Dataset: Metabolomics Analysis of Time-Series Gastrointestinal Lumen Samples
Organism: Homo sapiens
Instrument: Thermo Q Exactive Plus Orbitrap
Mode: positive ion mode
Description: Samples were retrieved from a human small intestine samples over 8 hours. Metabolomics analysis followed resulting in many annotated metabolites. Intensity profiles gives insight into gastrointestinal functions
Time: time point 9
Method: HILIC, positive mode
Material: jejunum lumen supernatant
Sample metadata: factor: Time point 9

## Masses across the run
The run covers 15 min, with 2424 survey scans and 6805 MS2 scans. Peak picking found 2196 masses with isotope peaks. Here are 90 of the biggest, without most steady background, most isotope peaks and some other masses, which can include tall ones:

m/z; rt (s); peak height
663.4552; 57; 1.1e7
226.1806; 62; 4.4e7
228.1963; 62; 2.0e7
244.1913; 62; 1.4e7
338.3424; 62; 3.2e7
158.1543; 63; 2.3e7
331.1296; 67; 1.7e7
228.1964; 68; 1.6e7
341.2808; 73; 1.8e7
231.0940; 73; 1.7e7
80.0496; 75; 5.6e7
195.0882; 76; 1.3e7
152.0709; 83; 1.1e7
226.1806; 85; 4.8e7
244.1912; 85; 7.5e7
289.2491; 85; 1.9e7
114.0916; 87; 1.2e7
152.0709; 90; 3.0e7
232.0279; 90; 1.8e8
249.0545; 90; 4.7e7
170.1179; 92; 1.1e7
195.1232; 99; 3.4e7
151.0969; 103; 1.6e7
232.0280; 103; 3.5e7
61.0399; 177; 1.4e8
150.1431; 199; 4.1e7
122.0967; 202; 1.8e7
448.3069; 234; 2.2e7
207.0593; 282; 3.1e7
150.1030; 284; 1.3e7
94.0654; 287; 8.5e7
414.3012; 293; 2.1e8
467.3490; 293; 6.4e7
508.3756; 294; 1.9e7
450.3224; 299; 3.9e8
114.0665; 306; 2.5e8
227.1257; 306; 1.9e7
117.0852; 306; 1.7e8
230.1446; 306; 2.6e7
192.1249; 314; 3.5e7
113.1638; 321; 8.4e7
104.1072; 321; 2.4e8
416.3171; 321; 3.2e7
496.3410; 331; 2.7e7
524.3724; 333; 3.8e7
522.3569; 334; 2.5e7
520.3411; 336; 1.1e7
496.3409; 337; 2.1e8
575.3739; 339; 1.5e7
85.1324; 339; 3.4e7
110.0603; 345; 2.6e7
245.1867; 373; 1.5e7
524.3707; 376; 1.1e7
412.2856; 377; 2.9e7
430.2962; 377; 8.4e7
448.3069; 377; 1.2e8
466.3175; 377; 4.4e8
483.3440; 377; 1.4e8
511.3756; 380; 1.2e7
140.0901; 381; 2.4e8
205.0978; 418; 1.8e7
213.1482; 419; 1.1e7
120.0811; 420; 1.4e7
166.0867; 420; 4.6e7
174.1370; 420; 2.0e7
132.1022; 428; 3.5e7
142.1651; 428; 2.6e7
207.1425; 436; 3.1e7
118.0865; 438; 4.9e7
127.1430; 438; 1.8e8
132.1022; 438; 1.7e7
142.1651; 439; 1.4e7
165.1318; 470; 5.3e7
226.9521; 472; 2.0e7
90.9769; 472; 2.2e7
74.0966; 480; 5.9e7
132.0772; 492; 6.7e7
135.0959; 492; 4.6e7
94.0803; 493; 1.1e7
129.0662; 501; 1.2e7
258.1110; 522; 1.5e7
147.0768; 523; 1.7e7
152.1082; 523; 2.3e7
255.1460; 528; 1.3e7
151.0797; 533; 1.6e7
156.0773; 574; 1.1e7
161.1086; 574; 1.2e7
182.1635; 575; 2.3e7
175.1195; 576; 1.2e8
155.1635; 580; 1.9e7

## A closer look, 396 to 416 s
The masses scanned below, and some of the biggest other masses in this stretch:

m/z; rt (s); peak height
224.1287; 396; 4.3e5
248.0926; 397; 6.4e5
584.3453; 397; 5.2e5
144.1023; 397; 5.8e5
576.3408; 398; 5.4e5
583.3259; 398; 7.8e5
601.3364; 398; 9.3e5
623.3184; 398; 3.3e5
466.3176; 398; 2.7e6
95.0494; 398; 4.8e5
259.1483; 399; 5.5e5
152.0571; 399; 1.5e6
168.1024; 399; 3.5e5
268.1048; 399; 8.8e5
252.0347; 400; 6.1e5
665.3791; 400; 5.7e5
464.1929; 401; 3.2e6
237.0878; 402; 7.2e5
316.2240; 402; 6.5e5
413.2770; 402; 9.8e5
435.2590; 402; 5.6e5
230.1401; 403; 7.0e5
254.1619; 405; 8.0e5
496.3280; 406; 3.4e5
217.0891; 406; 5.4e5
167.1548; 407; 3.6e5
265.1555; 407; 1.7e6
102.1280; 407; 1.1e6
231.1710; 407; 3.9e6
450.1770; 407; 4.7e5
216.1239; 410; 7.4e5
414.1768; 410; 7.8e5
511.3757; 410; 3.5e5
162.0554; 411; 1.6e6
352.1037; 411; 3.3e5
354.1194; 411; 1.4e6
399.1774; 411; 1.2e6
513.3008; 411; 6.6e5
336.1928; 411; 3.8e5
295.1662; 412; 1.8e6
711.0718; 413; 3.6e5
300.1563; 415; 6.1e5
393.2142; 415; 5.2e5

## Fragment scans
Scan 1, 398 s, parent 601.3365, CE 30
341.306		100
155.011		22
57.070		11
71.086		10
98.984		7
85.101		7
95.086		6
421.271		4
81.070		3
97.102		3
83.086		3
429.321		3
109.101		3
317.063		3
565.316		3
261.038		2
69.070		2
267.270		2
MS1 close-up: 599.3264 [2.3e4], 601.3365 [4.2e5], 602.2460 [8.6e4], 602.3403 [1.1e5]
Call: Probably LPI 18:0, C27H53O12P, as [M+H]+. (p = 0.75).
Peak assignments:
m/z 341.306 C21H41O3+
m/z 155.011 C3H8O5P+
m/z 98.984 H4O4P+
m/z 95.086 C7H11+
m/z 85.101 C6H13+
m/z 71.086 C5H11+
m/z 57.070 C4H9+

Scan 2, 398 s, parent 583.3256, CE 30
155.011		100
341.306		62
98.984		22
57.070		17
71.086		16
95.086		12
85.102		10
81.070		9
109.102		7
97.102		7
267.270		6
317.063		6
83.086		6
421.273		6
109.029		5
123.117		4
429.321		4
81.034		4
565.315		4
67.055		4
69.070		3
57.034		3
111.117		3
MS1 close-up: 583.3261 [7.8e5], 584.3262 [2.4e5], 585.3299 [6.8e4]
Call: Appears at about the same time as scan 1, and the two masses fit one molecule, C27H53O12P, as [M+H]+ there and [M+H-H2O]+ here. Probably LPI 18:0, C27H53O12P, as [M+H-H2O]+. (p = 0.79).
Peak assignments:
m/z 565.315 C27H50O10P+ (loss of H2O)
m/z 429.321 C24H45O6+ (loss of C3H7O5P)
m/z 421.273 C21H42O6P+ (loss of C6H10O5)
m/z 341.306 C21H41O3+
m/z 317.063 C9H18O10P+
m/z 267.270 C18H35O+
m/z 155.011 C3H8O5P+
m/z 123.117 C9H15+
m/z 109.102 C8H13+
m/z 109.029 C6H5O2+
m/z 98.984 H4O4P+
m/z 97.102 C7H13+
m/z 95.086 C7H11+
m/z 85.102 C6H13+
m/z 83.086 C6H11+
m/z 81.070 C6H9+
m/z 81.034 C5H5O+
m/z 71.086 C5H11+
m/z 57.070 C4H9+

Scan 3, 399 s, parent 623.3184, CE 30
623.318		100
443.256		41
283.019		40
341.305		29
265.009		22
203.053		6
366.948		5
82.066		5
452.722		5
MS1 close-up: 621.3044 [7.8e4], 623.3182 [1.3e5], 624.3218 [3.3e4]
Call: Comes out with scan 1, and together they fit one molecule, C27H53O12P, as [M+H]+ there and [M+Na]+ here. Probably LPI 18:0, C27H53O12P, as [M+Na]+.

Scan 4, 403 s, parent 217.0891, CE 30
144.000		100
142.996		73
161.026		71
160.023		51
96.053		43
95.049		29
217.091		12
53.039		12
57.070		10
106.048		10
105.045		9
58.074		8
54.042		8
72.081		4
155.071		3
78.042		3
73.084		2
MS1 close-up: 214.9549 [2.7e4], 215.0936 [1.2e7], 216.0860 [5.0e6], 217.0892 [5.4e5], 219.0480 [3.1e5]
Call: Reads as magnesium adduct ion (MgC4H16N3O4Na+). (p = 0.55)

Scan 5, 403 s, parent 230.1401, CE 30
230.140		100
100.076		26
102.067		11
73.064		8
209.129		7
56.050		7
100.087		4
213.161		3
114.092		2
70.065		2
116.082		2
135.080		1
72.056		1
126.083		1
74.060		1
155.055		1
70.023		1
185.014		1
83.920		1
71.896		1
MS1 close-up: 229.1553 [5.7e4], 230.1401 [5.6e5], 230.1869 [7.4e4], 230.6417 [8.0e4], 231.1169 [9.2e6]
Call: Low-mass fragments fit 114.092 C6H12NO+, 100.076 C5H10NO+, 72.056 C2H6N3+, 70.065 C4H8N+, 56.050 C3H6N+.

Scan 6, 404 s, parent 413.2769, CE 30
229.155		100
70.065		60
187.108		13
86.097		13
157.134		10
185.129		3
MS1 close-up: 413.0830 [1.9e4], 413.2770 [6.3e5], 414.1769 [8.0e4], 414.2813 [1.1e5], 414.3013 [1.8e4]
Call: Tentatively CCC(C)C(NC(=O)C(N)CC(C)C)C(=O)N1CCCC1C(=O)NC(C)C(=O)O or a related isomer (C20H36N4O5, [M+H]+). (p = 0.52).
Peak assignments:
m/z 229.155 C11H21N2O3+ (loss of C9H16N2O2)
m/z 187.108 C8H15N2O3+
m/z 157.134 C8H17N2O+
m/z 86.097 C5H12N+
m/z 70.065 C4H8N+

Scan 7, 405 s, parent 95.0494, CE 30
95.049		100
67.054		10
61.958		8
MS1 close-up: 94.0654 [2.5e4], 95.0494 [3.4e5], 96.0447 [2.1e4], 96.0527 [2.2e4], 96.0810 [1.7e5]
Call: [M+H]+ of C6H6O; best candidate, uncertain: Phenol, Oc1ccccc1. A better scan would help confirm this. (p = 0.64).
Peak assignments:
m/z 95.049 precursor
m/z 67.054 C5H7+ (loss of CO)
Chance of each structure for C6H6O [M+H]+:
0.64 Phenol, Oc1ccccc1
0.03 bicyclo[2.2.0]hex-5-en-2-one, O=C1CC2C=CC12
0.33 other

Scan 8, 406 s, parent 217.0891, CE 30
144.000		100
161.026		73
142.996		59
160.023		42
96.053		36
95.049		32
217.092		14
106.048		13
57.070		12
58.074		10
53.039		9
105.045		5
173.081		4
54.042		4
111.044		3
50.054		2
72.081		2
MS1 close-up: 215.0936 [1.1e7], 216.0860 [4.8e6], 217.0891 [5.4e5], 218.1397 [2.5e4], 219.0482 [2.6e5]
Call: Reads as magnesium adduct ion (MgC4H16N3O4Na+). (p = 0.55)

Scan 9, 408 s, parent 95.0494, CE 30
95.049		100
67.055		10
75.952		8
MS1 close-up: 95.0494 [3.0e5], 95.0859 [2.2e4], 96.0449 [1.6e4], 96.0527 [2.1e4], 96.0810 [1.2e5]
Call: The ion is C6H7O+. A better scan would help confirm this. (p = 0.94).
Peak assignments:
m/z 95.049 precursor
m/z 67.055 C5H7+ (loss of CO)
Chance of each structure:
0.06 2-ethynylbut-3-enal, C#CC(C=C)C=O as [M+H]+
0.04 5-Methylfurfuryl alcohol, Cc1ccc(CO)o1 as [M+H-H2O]+
0.04 2-propa-1,2-dienylcyclopropan-1-one, C=C=CC1CC1=O as [M+H]+
0.86 other

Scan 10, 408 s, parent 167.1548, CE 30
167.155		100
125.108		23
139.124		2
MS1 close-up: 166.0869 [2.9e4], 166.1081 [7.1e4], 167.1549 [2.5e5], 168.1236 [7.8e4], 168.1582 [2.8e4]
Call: The ion is C10H19N2+. (p = 0.99).
Peak assignments:
m/z 167.155 precursor
m/z 139.124 C8H15N2+ (loss of C2H4)
m/z 125.108 C7H13N2+ (loss of C3H6)

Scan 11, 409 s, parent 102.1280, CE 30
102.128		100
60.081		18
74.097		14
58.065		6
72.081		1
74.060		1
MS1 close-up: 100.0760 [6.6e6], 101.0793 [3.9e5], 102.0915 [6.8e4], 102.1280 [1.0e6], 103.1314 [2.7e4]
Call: The ion is C6H16N+. (p = 1.00).
Peak assignments:
m/z 102.128 precursor
m/z 74.097 C4H12N+ (loss of C2H4)
m/z 72.081 C4H10N+ (loss of C2H6)
m/z 60.081 C3H10N+ (loss of C3H6)
m/z 58.065 C3H8N+ (loss of C3H8)

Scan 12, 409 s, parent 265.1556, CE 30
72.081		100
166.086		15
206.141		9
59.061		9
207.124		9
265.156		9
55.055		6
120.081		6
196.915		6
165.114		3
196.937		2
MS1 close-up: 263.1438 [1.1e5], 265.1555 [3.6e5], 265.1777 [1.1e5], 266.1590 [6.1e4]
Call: Likely Valylphenylalanine, CC(C)C(N)C(=O)NC(Cc1ccccc1)C(=O)O or a close isomer (C14H20N2O3, [M+H]+). (p = 0.75).
Peak assignments:
m/z 265.156 precursor
m/z 166.086 C9H12NO2+ (loss of C5H9NO)
m/z 120.081 C8H10N+ (loss of C6H11NO3)
m/z 72.081 C4H10N+ (loss of C10H11NO3)
m/z 59.061 C2H7N2+
m/z 55.055 C4H7+

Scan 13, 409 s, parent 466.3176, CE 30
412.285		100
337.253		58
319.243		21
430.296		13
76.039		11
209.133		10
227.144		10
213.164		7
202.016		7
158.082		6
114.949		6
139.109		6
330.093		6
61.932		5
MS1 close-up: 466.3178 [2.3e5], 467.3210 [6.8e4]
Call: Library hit: glycocholic acid; C26H43NO6; [M+H]+; CC(CCC(=O)NCC(=O)O)C1CCC2C3C(O)CC4CC(O)CCC4(C)C3CC(O)C12C.
Peak assignments:
m/z 430.296 C26H40NO4+ (loss of 2 H2O)
m/z 412.285 C26H38NO3+ (loss of 3 H2O)
m/z 337.253 C24H33O+
m/z 319.243 C24H31+
m/z 227.144 C16H19O+
m/z 213.164 C16H21+
m/z 209.133 C16H17+
m/z 158.082 C7H12NO3+ (piece *C(C)CCC(=O)NCC(=O)O)
m/z 76.039 C2H6NO2+

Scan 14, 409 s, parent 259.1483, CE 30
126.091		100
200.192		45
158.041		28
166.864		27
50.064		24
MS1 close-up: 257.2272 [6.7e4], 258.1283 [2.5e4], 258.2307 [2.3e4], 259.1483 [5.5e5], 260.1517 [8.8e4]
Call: The ion is C12H23N2O2S+. A better scan would help confirm this.

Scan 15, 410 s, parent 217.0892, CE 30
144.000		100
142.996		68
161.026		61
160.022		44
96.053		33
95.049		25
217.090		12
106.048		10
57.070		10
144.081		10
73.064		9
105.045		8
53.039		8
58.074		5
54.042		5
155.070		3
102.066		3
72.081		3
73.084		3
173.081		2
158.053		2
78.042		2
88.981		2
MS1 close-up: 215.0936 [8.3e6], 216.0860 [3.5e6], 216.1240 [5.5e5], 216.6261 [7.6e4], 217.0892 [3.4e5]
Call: Reads as magnesium adduct ion (MgC4H16N3O4Na+). (p = 0.55)

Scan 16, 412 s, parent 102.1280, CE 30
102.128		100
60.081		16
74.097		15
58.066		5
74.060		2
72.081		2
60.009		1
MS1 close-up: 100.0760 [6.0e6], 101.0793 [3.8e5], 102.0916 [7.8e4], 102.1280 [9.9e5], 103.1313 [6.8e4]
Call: The ion is C6H16N+. (p = 1.00).
Peak assignments:
m/z 102.128 precursor
m/z 74.097 C4H12N+ (loss of C2H4)
m/z 72.081 C4H10N+ (loss of C2H6)
m/z 60.081 C3H10N+ (loss of C3H6)
m/z 58.066 C3H8N+ (loss of C3H8)

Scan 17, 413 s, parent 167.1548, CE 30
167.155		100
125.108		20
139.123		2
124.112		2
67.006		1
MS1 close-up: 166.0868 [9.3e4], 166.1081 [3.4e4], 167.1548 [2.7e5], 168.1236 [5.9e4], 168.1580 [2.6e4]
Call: The ion is C10H19N2+. (p = 1.00).
Peak assignments:
m/z 167.155 precursor
m/z 139.123 C8H15N2+ (loss of C2H4)
m/z 125.108 C7H13N2+ (loss of C3H6)
m/z 124.112 C8H14N+ (loss of C2H5N)

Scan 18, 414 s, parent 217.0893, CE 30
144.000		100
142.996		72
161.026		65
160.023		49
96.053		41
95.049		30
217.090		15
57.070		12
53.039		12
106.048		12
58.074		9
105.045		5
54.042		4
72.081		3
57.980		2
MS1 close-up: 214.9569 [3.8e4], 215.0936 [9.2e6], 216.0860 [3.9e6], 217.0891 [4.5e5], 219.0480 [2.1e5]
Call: Reads as magnesium adduct ion (MgC4H16N3O4Na+). (p = 0.55)

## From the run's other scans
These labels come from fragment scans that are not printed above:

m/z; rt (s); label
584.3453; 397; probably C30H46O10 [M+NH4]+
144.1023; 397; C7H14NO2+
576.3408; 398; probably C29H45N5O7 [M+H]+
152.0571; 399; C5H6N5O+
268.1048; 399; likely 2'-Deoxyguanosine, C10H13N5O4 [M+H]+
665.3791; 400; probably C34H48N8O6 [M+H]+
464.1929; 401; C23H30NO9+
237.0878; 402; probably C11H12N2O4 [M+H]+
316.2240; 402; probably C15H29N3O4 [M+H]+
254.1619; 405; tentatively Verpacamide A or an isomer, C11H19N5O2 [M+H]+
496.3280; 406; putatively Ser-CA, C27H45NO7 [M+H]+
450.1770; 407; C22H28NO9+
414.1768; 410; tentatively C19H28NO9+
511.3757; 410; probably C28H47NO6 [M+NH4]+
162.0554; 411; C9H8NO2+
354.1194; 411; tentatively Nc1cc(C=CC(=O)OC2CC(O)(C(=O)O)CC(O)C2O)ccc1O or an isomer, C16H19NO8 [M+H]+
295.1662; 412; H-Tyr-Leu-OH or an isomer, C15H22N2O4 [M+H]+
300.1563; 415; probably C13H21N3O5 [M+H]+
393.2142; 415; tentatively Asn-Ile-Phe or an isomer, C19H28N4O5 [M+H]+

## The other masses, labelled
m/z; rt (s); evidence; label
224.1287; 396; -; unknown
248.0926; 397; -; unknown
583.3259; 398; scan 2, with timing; probably [M+H-H2O]+ of the molecule that gives 601.3364 (likely LPI 18:0)
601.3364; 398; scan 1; likely LPI 18:0, C27H53O12P [M+H]+
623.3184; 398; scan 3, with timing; probably [M+Na]+ of the molecule that gives 601.3364 (likely LPI 18:0)
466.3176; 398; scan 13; putatively glycocholic acid, C26H43NO6 [M+H]+
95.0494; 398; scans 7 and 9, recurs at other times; tentatively Phenol, C6H6O [M+H]+ (perhaps background, or a peak's tail)
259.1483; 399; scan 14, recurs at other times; probably C12H23N2O2S+ (perhaps background, or a peak's tail)
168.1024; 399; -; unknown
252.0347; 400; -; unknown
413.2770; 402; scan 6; tentatively CCC(C)C(NC(=O)C(N)CC(C)C)C(=O)N1CCCC1C(=O)NC(C)C(=O)O or an isomer, C20H36N4O5 [M+H]+
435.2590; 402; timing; probably [M+Na]+ of the molecule that gives 413.2770 (C20H36N4O5)
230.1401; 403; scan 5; unknown
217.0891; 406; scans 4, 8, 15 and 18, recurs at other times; probably a magnesium adduct ion (perhaps background, or a peak's tail)
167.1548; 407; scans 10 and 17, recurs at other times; C10H19N2+ (perhaps background, or a peak's tail)
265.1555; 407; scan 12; likely Valylphenylalanine or an isomer, C14H20N2O3 [M+H]+
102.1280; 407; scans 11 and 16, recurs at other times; C6H16N+ (perhaps background, or a peak's tail)
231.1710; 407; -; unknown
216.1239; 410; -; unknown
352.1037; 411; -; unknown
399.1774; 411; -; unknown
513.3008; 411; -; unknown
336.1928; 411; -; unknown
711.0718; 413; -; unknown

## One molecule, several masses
- At 398 s, 3 masses probably come from one molecule, likely LPI 18:0 (C27H53O12P): 601.3364 [M+H]+, 623.3184 [M+Na]+ and 583.3259 [M+H-H2O]+.
- At 402 s, 2 masses probably come from one molecule, tentatively CCC(C)C(NC(=O)C(N)CC(C)C)C(=O)N1CCCC1C(=O)NC(C)C(=O)O or an isomer (C20H36N4O5): 413.2770 [M+H]+ and 435.2590 [M+Na]+.